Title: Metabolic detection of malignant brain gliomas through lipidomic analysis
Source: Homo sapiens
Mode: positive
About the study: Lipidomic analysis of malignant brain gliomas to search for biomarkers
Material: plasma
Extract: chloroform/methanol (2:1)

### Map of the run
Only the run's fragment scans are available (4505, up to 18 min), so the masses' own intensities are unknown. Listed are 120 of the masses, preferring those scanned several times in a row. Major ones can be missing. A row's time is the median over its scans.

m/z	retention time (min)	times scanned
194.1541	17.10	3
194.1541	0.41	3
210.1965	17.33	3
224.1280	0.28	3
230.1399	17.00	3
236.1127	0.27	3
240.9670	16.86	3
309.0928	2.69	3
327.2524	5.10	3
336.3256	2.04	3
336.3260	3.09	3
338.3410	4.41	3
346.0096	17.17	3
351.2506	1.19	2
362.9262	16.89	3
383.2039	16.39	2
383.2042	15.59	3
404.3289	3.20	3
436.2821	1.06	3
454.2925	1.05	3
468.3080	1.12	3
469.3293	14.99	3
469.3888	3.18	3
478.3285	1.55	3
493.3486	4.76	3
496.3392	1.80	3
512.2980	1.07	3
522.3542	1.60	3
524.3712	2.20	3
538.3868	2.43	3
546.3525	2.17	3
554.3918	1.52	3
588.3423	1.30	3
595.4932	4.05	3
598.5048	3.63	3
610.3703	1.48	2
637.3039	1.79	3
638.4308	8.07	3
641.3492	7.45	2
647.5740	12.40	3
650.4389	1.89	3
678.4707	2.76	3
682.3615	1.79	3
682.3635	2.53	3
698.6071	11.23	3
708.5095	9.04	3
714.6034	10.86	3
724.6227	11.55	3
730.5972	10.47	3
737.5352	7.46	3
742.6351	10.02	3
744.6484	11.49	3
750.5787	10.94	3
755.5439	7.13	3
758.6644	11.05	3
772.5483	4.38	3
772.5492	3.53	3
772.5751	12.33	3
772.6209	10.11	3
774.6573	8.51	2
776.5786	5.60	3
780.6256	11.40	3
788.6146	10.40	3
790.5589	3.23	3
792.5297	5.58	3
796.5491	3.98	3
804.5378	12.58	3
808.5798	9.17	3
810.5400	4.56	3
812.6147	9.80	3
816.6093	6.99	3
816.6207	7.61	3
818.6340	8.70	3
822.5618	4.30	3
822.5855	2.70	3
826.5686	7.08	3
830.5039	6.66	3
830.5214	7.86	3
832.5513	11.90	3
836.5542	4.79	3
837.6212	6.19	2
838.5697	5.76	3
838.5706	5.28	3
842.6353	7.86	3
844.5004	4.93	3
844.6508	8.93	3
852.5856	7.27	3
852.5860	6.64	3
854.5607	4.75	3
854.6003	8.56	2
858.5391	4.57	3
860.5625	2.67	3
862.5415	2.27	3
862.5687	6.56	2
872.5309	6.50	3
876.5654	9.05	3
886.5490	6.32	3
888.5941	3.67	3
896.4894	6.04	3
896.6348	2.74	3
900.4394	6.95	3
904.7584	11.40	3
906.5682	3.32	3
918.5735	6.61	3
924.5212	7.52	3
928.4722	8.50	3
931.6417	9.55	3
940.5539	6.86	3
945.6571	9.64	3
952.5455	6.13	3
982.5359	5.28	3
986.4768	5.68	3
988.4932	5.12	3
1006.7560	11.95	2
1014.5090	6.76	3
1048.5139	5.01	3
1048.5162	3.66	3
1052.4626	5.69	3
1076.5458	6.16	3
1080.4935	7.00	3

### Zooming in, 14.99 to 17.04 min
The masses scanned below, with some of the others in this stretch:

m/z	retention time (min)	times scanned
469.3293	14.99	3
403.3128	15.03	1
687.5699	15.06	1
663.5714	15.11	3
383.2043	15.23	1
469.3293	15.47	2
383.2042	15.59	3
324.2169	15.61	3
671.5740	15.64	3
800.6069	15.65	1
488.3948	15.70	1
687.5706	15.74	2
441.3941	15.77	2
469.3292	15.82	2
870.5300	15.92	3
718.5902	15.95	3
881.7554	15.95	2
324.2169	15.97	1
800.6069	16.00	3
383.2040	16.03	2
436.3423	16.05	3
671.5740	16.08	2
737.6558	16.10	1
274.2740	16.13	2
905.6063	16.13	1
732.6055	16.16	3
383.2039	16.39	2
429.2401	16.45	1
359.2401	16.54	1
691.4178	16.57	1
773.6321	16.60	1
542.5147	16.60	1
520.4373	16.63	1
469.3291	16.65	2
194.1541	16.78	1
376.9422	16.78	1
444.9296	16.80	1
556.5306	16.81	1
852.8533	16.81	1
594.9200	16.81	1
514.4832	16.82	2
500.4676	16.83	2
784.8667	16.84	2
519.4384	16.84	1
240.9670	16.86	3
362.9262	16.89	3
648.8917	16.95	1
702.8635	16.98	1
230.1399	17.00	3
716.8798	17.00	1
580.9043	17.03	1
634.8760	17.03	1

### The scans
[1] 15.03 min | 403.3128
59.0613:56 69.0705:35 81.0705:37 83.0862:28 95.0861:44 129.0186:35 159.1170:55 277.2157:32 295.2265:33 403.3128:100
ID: Low-mass fragments fit 159.1170 C12H15+, 95.0861 C7H11+, 83.0862 C6H11+, 81.0705 C6H9+, 69.0705 C5H9+, 59.0613 C2H7N2+. Formula: undetermined. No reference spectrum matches.

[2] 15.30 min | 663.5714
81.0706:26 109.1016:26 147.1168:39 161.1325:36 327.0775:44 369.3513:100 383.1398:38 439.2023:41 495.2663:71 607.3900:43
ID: Tentative composition C45H75O3+. Confidence 0.64.
Assigned peaks: 369.3513 = C27H45+; 161.1325 = C12H17+; 147.1168 = C11H15+; 109.1016 = C8H13+; 81.0706 = C6H9+

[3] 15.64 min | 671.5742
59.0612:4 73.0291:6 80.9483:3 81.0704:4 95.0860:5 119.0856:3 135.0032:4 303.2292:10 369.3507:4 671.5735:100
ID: A weak lead: CE 18:2, C45H76O2, [M+Na]+. Confidence 0.52.
Assigned peaks: 671.5735 = C45H76NaO2+ (precursor); 303.2292 = C18H32NaO2+; 119.0856 = C9H11+; 95.0860 = C7H11+; 81.0704 = C6H9+; 73.0291 = C3H5O2+

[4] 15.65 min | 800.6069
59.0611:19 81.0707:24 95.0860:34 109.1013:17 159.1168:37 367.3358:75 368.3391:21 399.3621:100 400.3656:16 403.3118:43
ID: Low-mass fragments fit 159.1168 C12H15+, 109.1013 C8H13+, 95.0860 C7H11+, 81.0707 C6H9+, 59.0611 C2H7N2+. Formula: undetermined. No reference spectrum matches.

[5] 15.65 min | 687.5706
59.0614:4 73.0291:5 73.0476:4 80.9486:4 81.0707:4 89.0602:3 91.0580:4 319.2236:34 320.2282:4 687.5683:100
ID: Likely the lipid CE 18:2;O (C45H76O3, [M+Na]+). Confidence 0.72.
Assigned peaks: 687.5683 = C45H76NaO3+ (precursor); 319.2236 = C18H32NaO3+; 81.0707 = C6H9+; 73.0291 = C3H5O2+

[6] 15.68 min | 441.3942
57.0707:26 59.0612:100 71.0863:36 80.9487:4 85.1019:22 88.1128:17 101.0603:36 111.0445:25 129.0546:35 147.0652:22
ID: Ion C27H53O4+, likely [M+H]+ of C27H52O4; structure open. Confidence 0.90. Class: Fatty Acyls.
Assigned peaks: 147.0652 = C6H11O4+; 129.0546 = C6H9O3+; 111.0445 = C6H7O2+; 101.0603 = C5H9O2+; 85.1019 = C6H13+; 71.0863 = C5H11+; 57.0707 = C4H9+
Candidates for C27H52O4 [M+H]+, with the chance of each: CCCCCCCCCCCCCOC(=O)CCCCC(=O)OCCCCCCCC (in silico) 14%; something else 86%

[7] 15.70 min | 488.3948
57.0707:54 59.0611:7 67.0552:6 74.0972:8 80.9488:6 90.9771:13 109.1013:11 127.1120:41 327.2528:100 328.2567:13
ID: Tentative composition C27H54NO6+.
Assigned peaks: 327.2528 = C19H35O4+; 127.1120 = C8H15O+; 109.1013 = C8H13+; 67.0552 = C5H7+; 57.0707 = C4H9+

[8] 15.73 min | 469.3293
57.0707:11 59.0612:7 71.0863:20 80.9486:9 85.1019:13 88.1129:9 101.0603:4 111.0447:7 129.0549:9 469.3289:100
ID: Low-mass fragments fit 111.0447 C6H7O2+, 101.0603 C5H9O2+, 88.1129 C5H14N+, 85.1019 C6H13+, 71.0863 C5H11+, 59.0612 C2H7N2+, 57.0707 C4H9+. Formula: undetermined. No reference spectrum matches.

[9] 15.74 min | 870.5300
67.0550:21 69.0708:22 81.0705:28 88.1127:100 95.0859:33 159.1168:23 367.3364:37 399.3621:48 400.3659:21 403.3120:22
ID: Low-mass fragments fit 159.1168 C12H15+, 95.0859 C7H11+, 88.1127 C5H14N+, 81.0705 C6H9+, 69.0708 C5H9+, 67.0550 C5H7+. Formula: undetermined. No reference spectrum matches.

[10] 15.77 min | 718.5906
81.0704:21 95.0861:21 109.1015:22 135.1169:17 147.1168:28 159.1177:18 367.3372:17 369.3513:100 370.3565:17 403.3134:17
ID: Low-mass fragments fit 159.1177 C12H15+, 147.1168 C11H15+, 135.1169 C10H15+, 109.1015 C8H13+, 95.0861 C7H11+, 81.0704 C6H9+. Formula: undetermined. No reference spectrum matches.

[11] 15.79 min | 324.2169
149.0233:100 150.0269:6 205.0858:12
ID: Tentatively 2-O-(3-methylbutyl) 1-O-pentyl benzene-1,2-dicarboxylate, CCCCCOC(=O)c1ccccc1C(=O)OCCC(C)C or a related isomer (C18H26O4, [M+NH4]+). Confidence 0.51. Class: Benzene and substituted derivatives.
Assigned peaks: 149.0233 = C8H5O3+

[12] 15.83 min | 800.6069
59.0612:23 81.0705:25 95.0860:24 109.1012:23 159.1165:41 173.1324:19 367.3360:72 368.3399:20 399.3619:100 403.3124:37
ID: Low-mass fragments fit 173.1324 C13H17+, 159.1165 C12H15+, 109.1012 C8H13+, 95.0860 C7H11+, 81.0705 C6H9+, 59.0612 C2H7N2+. Formula: undetermined. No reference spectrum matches.

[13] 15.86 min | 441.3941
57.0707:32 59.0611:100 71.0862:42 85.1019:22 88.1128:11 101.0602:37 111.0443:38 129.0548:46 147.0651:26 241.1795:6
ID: Ion C27H53O4+, likely [M+H]+ of C27H52O4; structure open. Confidence 0.90. Class: Fatty Acyls.
Assigned peaks: 241.1795 = C14H25O3+; 147.0651 = C6H11O4+; 129.0548 = C6H9O3+; 111.0443 = C6H7O2+; 101.0602 = C5H9O2+; 85.1019 = C6H13+; 71.0862 = C5H11+; 57.0707 = C4H9+
Candidates for C27H52O4 [M+H]+, with the chance of each: CCCCCCCCCCCCCOC(=O)CCCCC(=O)OCCCCCCCC (in silico) 14%; something else 86%

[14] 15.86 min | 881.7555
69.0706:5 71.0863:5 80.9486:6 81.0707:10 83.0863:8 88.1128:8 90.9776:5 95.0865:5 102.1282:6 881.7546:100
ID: The ion is C55H102NaO6+. This scan alone may not settle the call.

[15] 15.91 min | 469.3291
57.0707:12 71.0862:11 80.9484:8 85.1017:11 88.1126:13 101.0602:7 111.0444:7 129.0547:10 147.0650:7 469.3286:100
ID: Tentative composition C28H46NaO4+. This ion alone may not settle the call. Confidence 0.78.
Assigned peaks: 469.3286 = C28H46NaO4+ (precursor); 147.0650 = C6H11O4+; 129.0547 = C6H9O3+; 111.0444 = C6H7O2+; 101.0602 = C5H9O2+; 85.1017 = C6H13+; 71.0862 = C5H11+; 57.0707 = C4H9+

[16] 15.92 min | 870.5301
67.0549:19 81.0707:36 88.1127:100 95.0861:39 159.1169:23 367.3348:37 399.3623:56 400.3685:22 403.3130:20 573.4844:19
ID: Low-mass fragments fit 159.1169 C12H15+, 95.0861 C7H11+, 88.1127 C5H14N+, 81.0707 C6H9+, 67.0549 C5H7+. Formula: undetermined. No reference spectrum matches.

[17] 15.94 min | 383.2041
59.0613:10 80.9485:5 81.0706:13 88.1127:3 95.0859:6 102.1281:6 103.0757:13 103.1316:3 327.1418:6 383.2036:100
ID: [M+Na]+ of C18H32O7, probably Tributyl citrate, CCCCOC(=O)CC(O)(CC(=O)OCCCC)C(=O)OCCCC. Confidence 0.71.
Assigned peaks: 383.2036 = C18H32NaO7+ (precursor); 327.1418 = C14H24NaO7+ (loss of C4H8); 103.0757 = C5H11O2+ (piece *C(=O)OCCCC); 95.0859 = C7H11+; 81.0706 = C6H9+
Candidates for C18H32O7 [M+Na]+, with the chance of each: Tributyl citrate, CCCCOC(=O)CC(O)(CC(=O)OCCCC)C(=O)OCCCC 71%; something else 29%

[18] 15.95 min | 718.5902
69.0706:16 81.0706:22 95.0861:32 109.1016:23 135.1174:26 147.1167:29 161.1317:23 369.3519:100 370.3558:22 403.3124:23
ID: Low-mass fragments fit 147.1167 C11H15+, 135.1174 C10H15+, 109.1016 C8H13+, 95.0861 C7H11+, 81.0706 C6H9+, 69.0706 C5H9+. Formula: undetermined. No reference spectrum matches.

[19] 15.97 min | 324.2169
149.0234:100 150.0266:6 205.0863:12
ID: Tentatively 2-O-(3-methylbutyl) 1-O-pentyl benzene-1,2-dicarboxylate, CCCCCOC(=O)c1ccccc1C(=O)OCCC(C)C or a related isomer (C18H26O4, [M+NH4]+). Confidence 0.51. Class: Benzene and substituted derivatives.
Assigned peaks: 149.0234 = C8H5O3+

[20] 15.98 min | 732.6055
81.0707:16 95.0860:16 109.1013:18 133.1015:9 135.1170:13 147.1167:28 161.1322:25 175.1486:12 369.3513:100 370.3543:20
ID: Low-mass fragments fit 161.1322 C12H17+, 147.1167 C11H15+, 135.1170 C10H15+, 133.1015 C10H13+, 109.1013 C8H13+, 95.0860 C7H11+, 81.0707 C6H9+. Formula: undetermined. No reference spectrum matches.

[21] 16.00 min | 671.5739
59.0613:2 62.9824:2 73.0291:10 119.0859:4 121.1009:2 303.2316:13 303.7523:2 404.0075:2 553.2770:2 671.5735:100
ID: Likely the lipid CE 18:2 (C45H76O2, [M+Na]+). Confidence 0.83.
Assigned peaks: 671.5735 = C45H76NaO2+ (precursor); 121.1009 = C9H13+; 119.0859 = C9H11+; 73.0291 = C3H5O2+

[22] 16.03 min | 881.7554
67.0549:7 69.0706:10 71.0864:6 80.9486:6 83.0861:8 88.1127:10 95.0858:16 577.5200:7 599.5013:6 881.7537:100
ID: Ion C55H102NaO6+, likely [M+Na]+ of C55H102O6; structure open. Confidence 0.85. Class: Glycerolipids. This scan alone may not settle the call.
Assigned peaks: 881.7537 = C55H102NaO6+ (precursor); 599.5013 = C37H68NaO4+; 95.0858 = C7H11+; 83.0861 = C6H11+; 71.0864 = C5H11+; 69.0706 = C5H9+; 67.0549 = C5H7+

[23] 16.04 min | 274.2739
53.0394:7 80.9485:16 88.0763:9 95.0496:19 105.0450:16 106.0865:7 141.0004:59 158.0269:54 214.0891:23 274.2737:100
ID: The ion is C16H36NO2+. Some main peaks are unassigned, so the spectrum may be mixed.

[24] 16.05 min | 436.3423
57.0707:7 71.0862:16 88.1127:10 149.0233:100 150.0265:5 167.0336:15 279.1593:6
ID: Ion C26H46NO4+, likely [M+NH4]+ of C26H42O4; structure open. Confidence 0.92. Class: Benzene and substituted derivatives.
Assigned peaks: 279.1593 = C16H23O4+; 167.0336 = C8H7O4+; 149.0233 = C8H5O3+; 71.0862 = C5H11+; 57.0707 = C4H9+
Candidates for C26H42O4 [M+NH4]+, with the chance of each: Dinonyl phthalate, CCCCCCCCCOC(=O)c1ccccc1C(=O)OCCCCCCCCC 11%; Octyl decyl phthalate, CCCCCCCCCCOC(=O)c1ccccc1C(=O)OCCCCCCCC 5%; 1-O-heptyl 2-O-undecyl benzene-1,2-dicarboxylate, CCCCCCCCCCCOC(=O)c1ccccc1C(=O)OCCCCCCC 4%; bis(2-ethylheptyl) benzene-1,2-dicarboxylate, CCCCCC(CC)COC(=O)c1ccccc1C(=O)OCC(CC)CCCCC 3%; something else 77%

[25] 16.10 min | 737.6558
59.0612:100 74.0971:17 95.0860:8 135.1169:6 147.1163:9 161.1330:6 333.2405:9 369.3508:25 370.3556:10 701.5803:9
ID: Low-mass fragments fit 161.1330 C12H17+, 135.1169 C10H15+, 95.0860 C7H11+, 74.0971 C4H12N+, 59.0612 C2H7N2+. Formula: undetermined. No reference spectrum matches.

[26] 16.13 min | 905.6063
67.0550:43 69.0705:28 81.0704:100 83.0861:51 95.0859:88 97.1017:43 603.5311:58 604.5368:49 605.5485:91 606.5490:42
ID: Low-mass fragments fit 97.1017 C7H13+, 95.0859 C7H11+, 83.0861 C6H11+, 81.0704 C6H9+, 69.0705 C5H9+, 67.0550 C5H7+. Formula: undetermined. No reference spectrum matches.

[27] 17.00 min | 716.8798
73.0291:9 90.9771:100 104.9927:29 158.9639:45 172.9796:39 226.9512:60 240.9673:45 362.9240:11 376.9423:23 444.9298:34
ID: Likely salt cluster ion: C11H12O20Na11+. Confidence 0.76.

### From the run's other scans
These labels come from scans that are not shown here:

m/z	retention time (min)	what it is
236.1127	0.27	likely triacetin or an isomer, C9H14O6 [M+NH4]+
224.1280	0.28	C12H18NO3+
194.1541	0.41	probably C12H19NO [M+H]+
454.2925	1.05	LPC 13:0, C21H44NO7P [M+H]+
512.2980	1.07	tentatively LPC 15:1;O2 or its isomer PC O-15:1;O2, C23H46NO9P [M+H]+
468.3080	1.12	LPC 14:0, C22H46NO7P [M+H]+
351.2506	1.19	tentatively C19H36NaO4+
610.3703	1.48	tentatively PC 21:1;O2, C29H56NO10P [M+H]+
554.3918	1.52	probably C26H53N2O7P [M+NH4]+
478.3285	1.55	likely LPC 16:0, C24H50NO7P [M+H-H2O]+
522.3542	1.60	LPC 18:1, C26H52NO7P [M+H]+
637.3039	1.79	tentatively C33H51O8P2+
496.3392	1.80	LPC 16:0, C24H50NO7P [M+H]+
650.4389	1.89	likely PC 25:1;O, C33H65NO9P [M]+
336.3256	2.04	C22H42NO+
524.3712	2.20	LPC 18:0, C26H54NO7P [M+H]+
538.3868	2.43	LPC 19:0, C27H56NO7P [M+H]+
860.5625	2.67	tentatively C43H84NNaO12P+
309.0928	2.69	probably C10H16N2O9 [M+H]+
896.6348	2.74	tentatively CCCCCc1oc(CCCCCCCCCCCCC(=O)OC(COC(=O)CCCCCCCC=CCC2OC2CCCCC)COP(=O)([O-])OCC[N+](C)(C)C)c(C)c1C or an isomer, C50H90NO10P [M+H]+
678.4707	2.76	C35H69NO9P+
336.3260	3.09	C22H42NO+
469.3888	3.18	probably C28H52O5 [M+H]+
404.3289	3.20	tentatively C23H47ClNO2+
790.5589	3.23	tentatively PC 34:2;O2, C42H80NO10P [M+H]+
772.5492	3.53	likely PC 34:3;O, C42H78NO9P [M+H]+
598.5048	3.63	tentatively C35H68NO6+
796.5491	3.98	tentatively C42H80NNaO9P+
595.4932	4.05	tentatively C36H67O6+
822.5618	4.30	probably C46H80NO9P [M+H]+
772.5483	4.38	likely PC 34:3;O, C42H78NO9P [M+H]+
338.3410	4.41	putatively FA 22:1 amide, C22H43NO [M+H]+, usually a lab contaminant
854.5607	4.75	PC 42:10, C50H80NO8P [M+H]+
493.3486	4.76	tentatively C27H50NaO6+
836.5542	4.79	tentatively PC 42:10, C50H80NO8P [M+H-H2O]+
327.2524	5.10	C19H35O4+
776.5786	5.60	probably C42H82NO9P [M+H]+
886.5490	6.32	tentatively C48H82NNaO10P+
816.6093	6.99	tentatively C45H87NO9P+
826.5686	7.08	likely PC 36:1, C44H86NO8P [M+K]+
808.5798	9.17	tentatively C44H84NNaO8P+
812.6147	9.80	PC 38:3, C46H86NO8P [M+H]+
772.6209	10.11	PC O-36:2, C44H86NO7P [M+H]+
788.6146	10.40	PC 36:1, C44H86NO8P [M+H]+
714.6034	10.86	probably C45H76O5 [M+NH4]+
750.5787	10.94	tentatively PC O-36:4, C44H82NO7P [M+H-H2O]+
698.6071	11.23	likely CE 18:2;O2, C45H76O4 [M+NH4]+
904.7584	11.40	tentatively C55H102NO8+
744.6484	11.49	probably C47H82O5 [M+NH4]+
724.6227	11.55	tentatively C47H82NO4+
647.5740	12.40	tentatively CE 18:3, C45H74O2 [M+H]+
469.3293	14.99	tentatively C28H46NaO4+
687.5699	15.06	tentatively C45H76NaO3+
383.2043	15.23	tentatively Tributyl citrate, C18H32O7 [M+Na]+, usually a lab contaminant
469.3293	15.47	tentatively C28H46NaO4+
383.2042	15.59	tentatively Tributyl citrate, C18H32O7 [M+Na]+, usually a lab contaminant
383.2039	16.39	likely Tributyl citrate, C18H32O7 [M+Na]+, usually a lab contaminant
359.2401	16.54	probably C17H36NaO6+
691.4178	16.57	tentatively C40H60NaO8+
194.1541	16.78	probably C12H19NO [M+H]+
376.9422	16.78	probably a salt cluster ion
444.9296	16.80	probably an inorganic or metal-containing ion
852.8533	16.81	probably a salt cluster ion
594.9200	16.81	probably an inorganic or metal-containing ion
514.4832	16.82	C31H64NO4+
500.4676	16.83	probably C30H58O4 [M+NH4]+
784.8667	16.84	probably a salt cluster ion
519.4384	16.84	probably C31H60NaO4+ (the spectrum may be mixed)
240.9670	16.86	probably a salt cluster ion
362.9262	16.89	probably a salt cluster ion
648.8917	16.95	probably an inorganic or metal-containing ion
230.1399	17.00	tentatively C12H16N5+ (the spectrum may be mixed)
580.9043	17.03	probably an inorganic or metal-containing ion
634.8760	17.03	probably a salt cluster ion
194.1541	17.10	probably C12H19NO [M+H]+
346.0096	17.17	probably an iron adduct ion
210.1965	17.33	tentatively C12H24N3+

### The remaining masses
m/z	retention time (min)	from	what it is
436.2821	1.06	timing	probably [M+H-H2O]+ of the molecule that gives 454.2925 (LPC 13:0)
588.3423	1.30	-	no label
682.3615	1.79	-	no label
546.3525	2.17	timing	probably [M+Na]+ of the molecule that gives 524.3712 (LPC 18:0)
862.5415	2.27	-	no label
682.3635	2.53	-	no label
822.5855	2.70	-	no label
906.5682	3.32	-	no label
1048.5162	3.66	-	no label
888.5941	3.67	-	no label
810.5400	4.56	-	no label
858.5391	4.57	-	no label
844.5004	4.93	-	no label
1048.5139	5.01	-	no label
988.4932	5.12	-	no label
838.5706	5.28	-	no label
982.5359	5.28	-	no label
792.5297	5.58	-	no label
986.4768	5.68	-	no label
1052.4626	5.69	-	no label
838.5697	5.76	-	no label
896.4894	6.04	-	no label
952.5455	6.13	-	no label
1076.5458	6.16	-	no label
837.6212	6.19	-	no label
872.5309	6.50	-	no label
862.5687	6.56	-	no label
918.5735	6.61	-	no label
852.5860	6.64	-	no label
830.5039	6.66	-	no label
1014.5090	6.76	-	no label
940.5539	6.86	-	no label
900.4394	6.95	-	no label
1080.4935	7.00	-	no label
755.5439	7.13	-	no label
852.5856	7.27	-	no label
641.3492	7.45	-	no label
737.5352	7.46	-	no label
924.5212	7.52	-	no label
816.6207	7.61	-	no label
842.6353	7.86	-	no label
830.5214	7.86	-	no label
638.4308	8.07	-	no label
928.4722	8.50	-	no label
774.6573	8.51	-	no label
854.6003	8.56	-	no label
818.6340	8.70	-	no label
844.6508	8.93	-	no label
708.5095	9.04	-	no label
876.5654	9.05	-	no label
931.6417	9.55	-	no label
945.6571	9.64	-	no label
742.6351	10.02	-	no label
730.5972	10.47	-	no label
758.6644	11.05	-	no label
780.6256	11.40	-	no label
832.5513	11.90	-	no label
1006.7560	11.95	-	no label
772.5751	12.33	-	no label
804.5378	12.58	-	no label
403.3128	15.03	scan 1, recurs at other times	no label (perhaps background, or a peak's tail)
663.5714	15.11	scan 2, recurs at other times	tentatively C45H75O3+ (perhaps background, or a peak's tail)
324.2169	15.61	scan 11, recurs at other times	tentatively 2-O-(3-methylbutyl) 1-O-pentyl benzene-1,2-dicarboxylate or an isomer, C18H26O4 [M+NH4]+, usually a lab contaminant (perhaps background, or a peak's tail)
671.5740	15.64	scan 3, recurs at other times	tentatively CE 18:2, C45H76O2 [M+Na]+ (perhaps background, or a peak's tail)
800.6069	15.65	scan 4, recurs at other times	no label (perhaps background, or a peak's tail)
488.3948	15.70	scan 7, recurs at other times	tentatively C27H54NO6+ (perhaps background, or a peak's tail)
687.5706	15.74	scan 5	likely CE 18:2;O, C45H76O3 [M+Na]+
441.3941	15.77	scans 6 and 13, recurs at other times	probably C27H52O4 [M+H]+ (perhaps background, or a peak's tail)
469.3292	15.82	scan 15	tentatively C28H46NaO4+
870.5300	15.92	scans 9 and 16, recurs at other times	no label (perhaps background, or a peak's tail)
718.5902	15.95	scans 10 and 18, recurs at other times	no label (perhaps background, or a peak's tail)
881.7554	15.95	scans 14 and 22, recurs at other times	probably C55H102O6 [M+Na]+ (perhaps background, or a peak's tail)
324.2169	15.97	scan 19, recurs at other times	tentatively 2-O-(3-methylbutyl) 1-O-pentyl benzene-1,2-dicarboxylate or an isomer, C18H26O4 [M+NH4]+, usually a lab contaminant (perhaps background, or a peak's tail)
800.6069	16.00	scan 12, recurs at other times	no label (perhaps background, or a peak's tail)
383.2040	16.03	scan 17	likely Tributyl citrate, C18H32O7 [M+Na]+, usually a lab contaminant
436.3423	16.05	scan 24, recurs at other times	probably C26H42O4 [M+NH4]+ (perhaps background, or a peak's tail)
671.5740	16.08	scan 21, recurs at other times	likely CE 18:2, C45H76O2 [M+Na]+ (perhaps background, or a peak's tail)
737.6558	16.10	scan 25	no label
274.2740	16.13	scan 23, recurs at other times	probably C16H36NO2+ (the spectrum may be mixed) (perhaps background, or a peak's tail)
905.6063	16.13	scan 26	no label
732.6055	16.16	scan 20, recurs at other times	no label (perhaps background, or a peak's tail)
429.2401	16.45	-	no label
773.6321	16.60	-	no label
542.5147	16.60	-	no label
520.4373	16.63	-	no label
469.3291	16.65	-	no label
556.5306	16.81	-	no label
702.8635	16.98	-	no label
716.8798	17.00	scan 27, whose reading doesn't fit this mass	no label

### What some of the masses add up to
- At 1.05 min, 2 masses probably come from one molecule, LPC 13:0 (C21H44NO7P): 454.2925 [M+H]+ and 436.2821 [M+H-H2O]+.
- At 2.20 min, 2 masses probably come from one molecule, LPC 18:0 (C26H54NO7P): 524.3712 [M+H]+ and 546.3525 [M+Na]+.